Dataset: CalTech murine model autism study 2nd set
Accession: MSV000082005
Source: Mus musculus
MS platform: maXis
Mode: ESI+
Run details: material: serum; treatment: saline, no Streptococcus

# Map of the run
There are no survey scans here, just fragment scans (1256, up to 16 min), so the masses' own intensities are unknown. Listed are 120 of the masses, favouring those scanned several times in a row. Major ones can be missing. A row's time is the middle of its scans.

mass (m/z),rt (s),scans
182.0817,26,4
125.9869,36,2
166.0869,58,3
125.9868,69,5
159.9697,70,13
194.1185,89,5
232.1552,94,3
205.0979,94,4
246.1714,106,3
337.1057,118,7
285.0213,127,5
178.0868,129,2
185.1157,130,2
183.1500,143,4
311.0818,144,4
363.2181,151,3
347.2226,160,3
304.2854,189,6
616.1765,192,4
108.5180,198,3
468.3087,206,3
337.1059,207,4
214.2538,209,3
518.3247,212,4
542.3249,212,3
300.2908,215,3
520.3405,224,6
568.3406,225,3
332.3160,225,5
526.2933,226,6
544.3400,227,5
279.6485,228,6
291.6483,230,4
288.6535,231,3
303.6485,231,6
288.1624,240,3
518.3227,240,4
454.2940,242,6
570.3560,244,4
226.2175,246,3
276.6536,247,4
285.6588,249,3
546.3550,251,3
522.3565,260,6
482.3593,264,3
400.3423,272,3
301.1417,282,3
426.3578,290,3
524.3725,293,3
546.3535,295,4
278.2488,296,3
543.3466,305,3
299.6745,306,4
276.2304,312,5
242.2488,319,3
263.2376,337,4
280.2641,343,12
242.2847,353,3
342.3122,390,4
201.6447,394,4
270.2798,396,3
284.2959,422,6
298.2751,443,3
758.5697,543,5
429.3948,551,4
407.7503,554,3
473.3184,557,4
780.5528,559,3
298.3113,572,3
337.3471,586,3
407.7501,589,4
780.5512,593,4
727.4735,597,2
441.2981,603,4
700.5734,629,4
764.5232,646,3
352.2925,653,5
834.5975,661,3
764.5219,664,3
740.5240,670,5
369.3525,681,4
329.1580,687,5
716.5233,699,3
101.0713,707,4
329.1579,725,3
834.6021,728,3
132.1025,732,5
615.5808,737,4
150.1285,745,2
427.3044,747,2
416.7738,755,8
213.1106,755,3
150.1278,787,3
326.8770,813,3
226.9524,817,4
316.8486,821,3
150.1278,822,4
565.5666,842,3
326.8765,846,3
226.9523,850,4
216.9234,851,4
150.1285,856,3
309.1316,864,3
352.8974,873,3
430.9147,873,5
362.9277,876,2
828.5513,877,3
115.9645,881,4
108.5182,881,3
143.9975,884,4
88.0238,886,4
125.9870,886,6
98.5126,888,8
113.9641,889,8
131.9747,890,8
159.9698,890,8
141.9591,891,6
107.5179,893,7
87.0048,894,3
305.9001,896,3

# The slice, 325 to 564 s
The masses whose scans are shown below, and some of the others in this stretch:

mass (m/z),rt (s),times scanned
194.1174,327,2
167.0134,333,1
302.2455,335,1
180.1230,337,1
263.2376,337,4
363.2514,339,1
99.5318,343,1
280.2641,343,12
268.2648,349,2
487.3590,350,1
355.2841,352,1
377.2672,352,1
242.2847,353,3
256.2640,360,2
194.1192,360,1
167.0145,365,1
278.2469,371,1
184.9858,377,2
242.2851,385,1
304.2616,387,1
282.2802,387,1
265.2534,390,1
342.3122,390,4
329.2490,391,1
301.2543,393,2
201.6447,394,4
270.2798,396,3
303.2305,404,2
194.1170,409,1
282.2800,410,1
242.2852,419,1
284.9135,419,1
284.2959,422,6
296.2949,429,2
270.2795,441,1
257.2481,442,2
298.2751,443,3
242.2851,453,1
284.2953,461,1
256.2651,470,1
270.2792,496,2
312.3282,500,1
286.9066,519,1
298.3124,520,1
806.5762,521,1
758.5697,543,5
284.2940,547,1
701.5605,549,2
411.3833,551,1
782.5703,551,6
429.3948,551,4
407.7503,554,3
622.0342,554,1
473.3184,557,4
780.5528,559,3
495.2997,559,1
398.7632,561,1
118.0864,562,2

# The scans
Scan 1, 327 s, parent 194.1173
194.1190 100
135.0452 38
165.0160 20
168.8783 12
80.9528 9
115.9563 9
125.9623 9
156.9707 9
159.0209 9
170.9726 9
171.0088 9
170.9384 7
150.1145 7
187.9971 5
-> Ion formula probably C11H16NO2+.

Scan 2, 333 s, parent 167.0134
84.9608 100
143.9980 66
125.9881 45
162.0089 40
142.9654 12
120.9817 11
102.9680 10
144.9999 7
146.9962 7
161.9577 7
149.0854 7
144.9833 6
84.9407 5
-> Reads as inorganic or metal-containing ion.

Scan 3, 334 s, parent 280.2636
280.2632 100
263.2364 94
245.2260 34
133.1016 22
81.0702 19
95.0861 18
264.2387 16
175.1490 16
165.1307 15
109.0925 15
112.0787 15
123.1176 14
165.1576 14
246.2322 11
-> The ion is C18H34NO+. Class: Fatty Acyls.
Peaks:
  81.0702 C6H9+
  95.0861 C7H11+
  123.1176 C9H15+
  133.1016 C10H13+
  245.2260 C18H29+ (H2O + NH3 lost)
  263.2364 C18H31O+ (NH3 lost)
  280.2632 C18H34NO+ (precursor)

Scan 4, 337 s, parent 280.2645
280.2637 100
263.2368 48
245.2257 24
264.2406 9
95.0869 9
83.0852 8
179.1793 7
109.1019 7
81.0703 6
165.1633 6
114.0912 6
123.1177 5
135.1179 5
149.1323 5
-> A weak lead: FA 18:2 amide, C18H33NO, [M+H]+.
Peaks:
  81.0703 C6H9+
  83.0852 C6H11+
  95.0869 C7H11+
  109.1019 C8H13+
  114.0912 C6H12NO+
  123.1177 C9H15+
  135.1179 C10H15+
  149.1323 C11H17+
  165.1633 C12H21+
  179.1793 C13H23+
  245.2257 C18H29+ (H2O + NH3 lost)
  263.2368 C18H31O+ (NH3 lost)
  280.2637 C18H34NO+ (precursor)

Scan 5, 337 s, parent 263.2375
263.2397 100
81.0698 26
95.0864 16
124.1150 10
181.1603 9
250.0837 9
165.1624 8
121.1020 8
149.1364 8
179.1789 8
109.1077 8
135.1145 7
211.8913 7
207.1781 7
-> C18H31O+; most likely C18H30O as [M+H]+. No structure assigned.

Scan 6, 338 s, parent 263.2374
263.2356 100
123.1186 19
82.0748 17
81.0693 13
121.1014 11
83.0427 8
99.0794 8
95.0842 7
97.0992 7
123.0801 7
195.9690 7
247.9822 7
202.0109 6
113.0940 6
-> The ion is C18H31O+.

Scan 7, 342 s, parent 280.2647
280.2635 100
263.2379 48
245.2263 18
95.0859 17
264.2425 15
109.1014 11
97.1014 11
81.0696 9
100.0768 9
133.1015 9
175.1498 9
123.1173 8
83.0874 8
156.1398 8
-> A weak lead: FA 18:2 amide, C18H33NO, [M+H]+.
Peaks:
  81.0696 C6H9+
  95.0859 C7H11+
  97.1014 C7H13+
  100.0768 C5H10NO+
  109.1014 C8H13+
  123.1173 C9H15+
  133.1015 C10H13+
  156.1398 C9H18NO+
  245.2263 C18H29+ (H2O + NH3 lost)
  263.2379 C18H31O+ (NH3 lost)
  280.2635 C18H34NO+ (precursor)

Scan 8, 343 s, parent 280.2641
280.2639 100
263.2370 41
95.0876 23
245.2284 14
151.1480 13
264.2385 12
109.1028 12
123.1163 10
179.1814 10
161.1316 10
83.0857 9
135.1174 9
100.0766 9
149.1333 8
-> A weak lead: FA 18:2 amide, C18H33NO, [M+H]+.
Peaks:
  83.0857 C6H11+
  100.0766 C5H10NO+
  123.1163 C9H15+
  135.1174 C10H15+
  149.1333 C11H17+
  151.1480 C11H19+
  245.2284 C18H29+ (H2O + NH3 lost)
  263.2370 C18H31O+ (NH3 lost)
  280.2639 C18H34NO+ (precursor)

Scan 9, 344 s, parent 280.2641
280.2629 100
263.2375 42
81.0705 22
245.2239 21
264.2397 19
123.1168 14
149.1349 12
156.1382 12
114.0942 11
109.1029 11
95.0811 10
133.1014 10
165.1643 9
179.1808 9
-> A weak lead: FA 18:2 amide, C18H33NO, [M+H]+.

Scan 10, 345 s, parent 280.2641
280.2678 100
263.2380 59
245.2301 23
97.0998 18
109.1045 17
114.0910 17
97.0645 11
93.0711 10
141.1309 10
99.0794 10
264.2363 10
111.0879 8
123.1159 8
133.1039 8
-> Losses from the precursor: NH3 to 263.2380. Formula: undetermined. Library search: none.

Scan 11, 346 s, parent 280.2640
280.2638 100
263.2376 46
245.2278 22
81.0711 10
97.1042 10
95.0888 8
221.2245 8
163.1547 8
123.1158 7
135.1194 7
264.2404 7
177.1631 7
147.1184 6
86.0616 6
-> The ion is C18H34NO+.

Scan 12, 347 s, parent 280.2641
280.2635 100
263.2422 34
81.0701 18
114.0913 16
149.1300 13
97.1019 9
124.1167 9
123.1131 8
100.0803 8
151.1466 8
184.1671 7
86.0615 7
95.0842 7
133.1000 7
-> The ion is C18H34NO+.

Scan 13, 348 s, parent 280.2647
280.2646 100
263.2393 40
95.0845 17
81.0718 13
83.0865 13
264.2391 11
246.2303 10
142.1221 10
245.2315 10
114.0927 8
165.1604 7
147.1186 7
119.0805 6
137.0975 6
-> A weak lead: FA 18:2 amide, C18H33NO, [M+H]+.

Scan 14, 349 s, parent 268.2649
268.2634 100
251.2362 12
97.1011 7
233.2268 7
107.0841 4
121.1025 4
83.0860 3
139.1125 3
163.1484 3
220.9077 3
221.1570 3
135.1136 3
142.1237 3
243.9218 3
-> Likely the lipid FA 17:1 amide (C17H33NO, [M+H]+).

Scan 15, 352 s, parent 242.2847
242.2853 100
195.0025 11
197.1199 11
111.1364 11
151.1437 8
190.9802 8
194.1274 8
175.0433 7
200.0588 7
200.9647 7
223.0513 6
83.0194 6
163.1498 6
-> Ion formula probably C16H36N+.

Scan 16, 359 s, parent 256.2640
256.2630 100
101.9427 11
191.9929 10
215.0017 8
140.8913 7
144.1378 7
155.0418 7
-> Ion formula probably C16H34NO+.

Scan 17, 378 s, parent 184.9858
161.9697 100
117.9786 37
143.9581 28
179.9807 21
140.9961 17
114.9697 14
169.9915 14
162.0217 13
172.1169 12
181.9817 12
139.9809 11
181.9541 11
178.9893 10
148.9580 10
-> Reads as inorganic or metal-containing ion. This scan alone may not settle the call.

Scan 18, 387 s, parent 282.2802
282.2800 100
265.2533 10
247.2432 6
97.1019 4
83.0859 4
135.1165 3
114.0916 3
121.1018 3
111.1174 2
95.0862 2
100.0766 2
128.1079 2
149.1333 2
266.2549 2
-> C18H35NO, seen as [M+H]+: FA 18:1 amide.
Peaks:
  83.0859 C6H11+
  95.0862 C7H11+
  97.1019 C7H13+
  100.0766 C5H10NO+
  111.1174 C8H15+
  114.0916 C6H12NO+
  121.1018 C9H13+
  128.1079 C7H14NO+
  135.1165 C10H15+
  149.1333 C11H17+
  247.2432 C18H31+ (H2O + NH3 lost)
  265.2533 C18H33O+ (NH3 lost)
  282.2800 C18H36NO+ (precursor)

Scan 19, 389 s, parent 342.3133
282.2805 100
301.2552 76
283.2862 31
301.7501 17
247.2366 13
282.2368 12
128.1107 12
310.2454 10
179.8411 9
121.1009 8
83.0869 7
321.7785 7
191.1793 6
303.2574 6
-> Formula: undetermined. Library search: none.

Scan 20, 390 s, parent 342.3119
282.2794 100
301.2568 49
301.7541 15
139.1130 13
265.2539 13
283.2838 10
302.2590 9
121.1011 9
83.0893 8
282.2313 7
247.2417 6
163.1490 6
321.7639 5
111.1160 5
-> Formula: undetermined. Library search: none.

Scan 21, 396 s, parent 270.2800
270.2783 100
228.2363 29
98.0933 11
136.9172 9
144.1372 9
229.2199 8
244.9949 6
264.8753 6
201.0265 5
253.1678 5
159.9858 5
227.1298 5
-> Ion formula probably C17H36NO+.

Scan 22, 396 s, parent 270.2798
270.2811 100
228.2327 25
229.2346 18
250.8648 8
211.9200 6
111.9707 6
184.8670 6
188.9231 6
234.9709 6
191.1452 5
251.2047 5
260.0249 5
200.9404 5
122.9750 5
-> Ion formula probably C17H36NO+.

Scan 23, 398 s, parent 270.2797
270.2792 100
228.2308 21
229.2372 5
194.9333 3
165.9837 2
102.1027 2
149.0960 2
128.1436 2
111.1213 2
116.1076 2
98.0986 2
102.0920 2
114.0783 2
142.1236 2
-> C17H36NO+; most likely C17H35NO as [M+H]+. No structure assigned.
Ranked candidates for C17H35NO [M+H]+:
  N-dodecylpentanamide, CCCCCCCCCCCCNC(=O)CCCC (7%)
  N-propyltetradecanamide, CCCCCCCCCCCCCC(=O)NCCC (3%)
  none of these (90%)
Peaks:
  102.0920 C5H12NO+
  116.1076 C6H14NO+
  128.1436 C8H18N+
  142.1236 C8H16NO+
  228.2308 C14H30NO+ (C3H6 lost)
  270.2792 C17H36NO+ (precursor)

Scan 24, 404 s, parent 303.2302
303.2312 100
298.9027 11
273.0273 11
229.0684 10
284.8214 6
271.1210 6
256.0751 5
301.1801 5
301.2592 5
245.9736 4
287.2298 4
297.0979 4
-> The ion is C18H32NaO2+. This ion alone may not settle the call.

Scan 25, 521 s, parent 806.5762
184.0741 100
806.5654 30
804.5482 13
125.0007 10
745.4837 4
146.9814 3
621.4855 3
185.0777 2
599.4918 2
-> C46H81NO8P+; most likely C46H80NO8P as [M+H]+. No structure assigned. Class: Glycerophospholipids.
Peaks:
  125.0007 C2H6O4P+
  184.0741 C5H15NO4P+
  806.5654 C46H81NO8P+ (precursor)

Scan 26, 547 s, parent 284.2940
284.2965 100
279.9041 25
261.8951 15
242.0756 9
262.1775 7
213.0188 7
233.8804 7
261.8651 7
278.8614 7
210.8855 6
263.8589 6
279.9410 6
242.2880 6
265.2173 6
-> Ion formula probably C18H38NO+.

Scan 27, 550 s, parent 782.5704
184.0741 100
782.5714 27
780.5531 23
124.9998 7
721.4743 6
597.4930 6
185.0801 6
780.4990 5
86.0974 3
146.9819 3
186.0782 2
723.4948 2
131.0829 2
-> Ion formula probably C44H81NO8P+. Class: Glycerophospholipids.
Peaks:
  124.9998 C2H6O4P+
  184.0741 C5H15NO4P+
  782.5714 C44H81NO8P+ (precursor)

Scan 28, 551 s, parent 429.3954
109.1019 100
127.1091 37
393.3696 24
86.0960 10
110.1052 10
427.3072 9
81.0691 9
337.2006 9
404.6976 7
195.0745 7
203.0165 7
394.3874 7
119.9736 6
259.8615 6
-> Formula: undetermined. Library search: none.

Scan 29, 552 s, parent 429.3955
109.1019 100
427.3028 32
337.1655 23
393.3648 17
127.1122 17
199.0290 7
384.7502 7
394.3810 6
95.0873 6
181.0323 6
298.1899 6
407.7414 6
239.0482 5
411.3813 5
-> Ion formula probably C26H53O4+.
Peaks:
  109.1019 C8H13+
  127.1122 C8H15O+
  411.3813 C26H51O3+ (H2O lost)

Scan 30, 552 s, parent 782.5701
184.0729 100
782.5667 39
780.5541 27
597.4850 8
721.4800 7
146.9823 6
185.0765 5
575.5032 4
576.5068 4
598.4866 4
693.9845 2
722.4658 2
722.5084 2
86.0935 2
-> Ion formula probably C44H81NO8P+. Class: Glycerophospholipids.
Peaks:
  184.0729 C5H15NO4P+
  575.5032 C37H67O4+
  782.5667 C44H81NO8P+ (precursor)

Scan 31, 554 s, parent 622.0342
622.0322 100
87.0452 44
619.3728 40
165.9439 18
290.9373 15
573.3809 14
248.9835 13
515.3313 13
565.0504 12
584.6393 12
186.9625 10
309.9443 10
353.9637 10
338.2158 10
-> Formula: undetermined. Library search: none.

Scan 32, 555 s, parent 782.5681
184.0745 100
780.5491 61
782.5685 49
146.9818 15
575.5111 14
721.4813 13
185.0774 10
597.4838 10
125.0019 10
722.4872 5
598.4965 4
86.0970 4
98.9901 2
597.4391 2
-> Ion formula probably C44H81NO8P+.

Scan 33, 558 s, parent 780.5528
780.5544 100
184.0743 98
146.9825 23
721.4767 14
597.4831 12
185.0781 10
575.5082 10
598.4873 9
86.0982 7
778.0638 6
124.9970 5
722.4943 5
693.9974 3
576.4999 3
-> Ion formula probably C42H80NNaO8P+. Class: Glycerophospholipids.
Peaks:
  146.9825 C2H5NaO4P+
  721.4767 C39H71NaO8P+ (C3H9N lost)
  780.5544 C42H80NNaO8P+ (precursor)

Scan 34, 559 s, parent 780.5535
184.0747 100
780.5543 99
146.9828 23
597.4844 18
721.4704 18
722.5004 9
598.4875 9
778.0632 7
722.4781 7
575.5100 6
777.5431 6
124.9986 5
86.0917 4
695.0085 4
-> Ion formula probably C42H80NNaO8P+.
Peaks:
  146.9828 C2H5NaO4P+
  722.4781 C38H70NNaO8P+ (C4H10 lost)
  780.5543 C42H80NNaO8P+ (precursor)

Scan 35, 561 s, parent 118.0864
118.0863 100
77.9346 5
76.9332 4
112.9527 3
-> The ion is C5H12NO2+.

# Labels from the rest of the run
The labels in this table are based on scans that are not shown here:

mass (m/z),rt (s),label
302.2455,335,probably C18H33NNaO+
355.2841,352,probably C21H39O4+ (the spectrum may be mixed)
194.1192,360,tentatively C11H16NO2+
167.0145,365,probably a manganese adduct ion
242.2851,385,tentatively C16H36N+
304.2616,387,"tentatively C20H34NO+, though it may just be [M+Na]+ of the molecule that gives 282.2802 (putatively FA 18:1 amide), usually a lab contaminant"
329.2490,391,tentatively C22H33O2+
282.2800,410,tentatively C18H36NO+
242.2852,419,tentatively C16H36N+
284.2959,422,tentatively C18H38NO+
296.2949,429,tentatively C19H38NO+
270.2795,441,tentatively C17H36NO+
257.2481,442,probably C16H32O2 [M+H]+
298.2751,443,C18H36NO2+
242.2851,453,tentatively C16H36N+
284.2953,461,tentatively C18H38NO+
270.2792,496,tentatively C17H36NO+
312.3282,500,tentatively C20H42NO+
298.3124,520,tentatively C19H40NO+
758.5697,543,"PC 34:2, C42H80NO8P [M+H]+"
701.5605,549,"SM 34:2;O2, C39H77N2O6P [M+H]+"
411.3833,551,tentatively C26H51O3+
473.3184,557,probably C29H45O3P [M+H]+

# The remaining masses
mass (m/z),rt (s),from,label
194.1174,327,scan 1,tentatively C11H16NO2+
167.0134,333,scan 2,probably an inorganic or metal-containing ion
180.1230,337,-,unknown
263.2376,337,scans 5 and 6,probably C18H30O [M+H]+
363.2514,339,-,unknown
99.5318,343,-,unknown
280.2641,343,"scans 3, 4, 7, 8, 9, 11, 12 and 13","tentatively FA 18:2 amide, C18H33NO [M+H]+"
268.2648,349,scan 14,"likely FA 17:1 amide, C17H33NO [M+H]+, usually a lab contaminant"
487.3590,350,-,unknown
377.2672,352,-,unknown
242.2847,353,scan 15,tentatively C16H36N+
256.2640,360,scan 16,tentatively C16H34NO+
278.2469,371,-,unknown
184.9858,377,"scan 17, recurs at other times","probably an inorganic or metal-containing ion (perhaps background, or a peak's tail)"
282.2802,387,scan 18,"putatively FA 18:1 amide, C18H35NO [M+H]+, usually a lab contaminant"
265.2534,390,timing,"probably [M+H-NH3]+ of the molecule that gives 282.2802 (putatively FA 18:1 amide), usually a lab contaminant"
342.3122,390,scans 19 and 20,unknown
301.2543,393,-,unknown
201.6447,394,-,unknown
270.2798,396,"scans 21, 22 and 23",probably C17H35NO [M+H]+
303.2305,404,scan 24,probably C18H32NaO2+
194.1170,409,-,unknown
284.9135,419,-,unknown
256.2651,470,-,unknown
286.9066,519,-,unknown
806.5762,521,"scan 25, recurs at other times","probably C46H80NO8P [M+H]+ (perhaps background, or a peak's tail)"
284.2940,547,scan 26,tentatively C18H38NO+
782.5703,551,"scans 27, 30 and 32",tentatively C44H81NO8P+
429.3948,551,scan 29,tentatively C26H53O4+
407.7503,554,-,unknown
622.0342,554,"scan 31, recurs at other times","unknown (perhaps background, or a peak's tail)"
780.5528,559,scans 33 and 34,tentatively C42H80NNaO8P+
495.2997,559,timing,probably [M+Na]+ of the molecule that gives 473.3184 (C29H45O3P)
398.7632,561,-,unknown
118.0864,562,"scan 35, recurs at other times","probably C5H12NO2+ (perhaps background, or a peak's tail)"

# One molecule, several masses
- At 387 s, 2 masses probably come from one molecule, putatively FA 18:1 amide (C18H35NO), usually a lab contaminant: 282.2802 [M+H]+ and 265.2534 [M+H-NH3]+.
- At 557 s, 2 masses probably come from one molecule, C29H45O3P: 473.3184 [M+H]+ and 495.2997 [M+Na]+.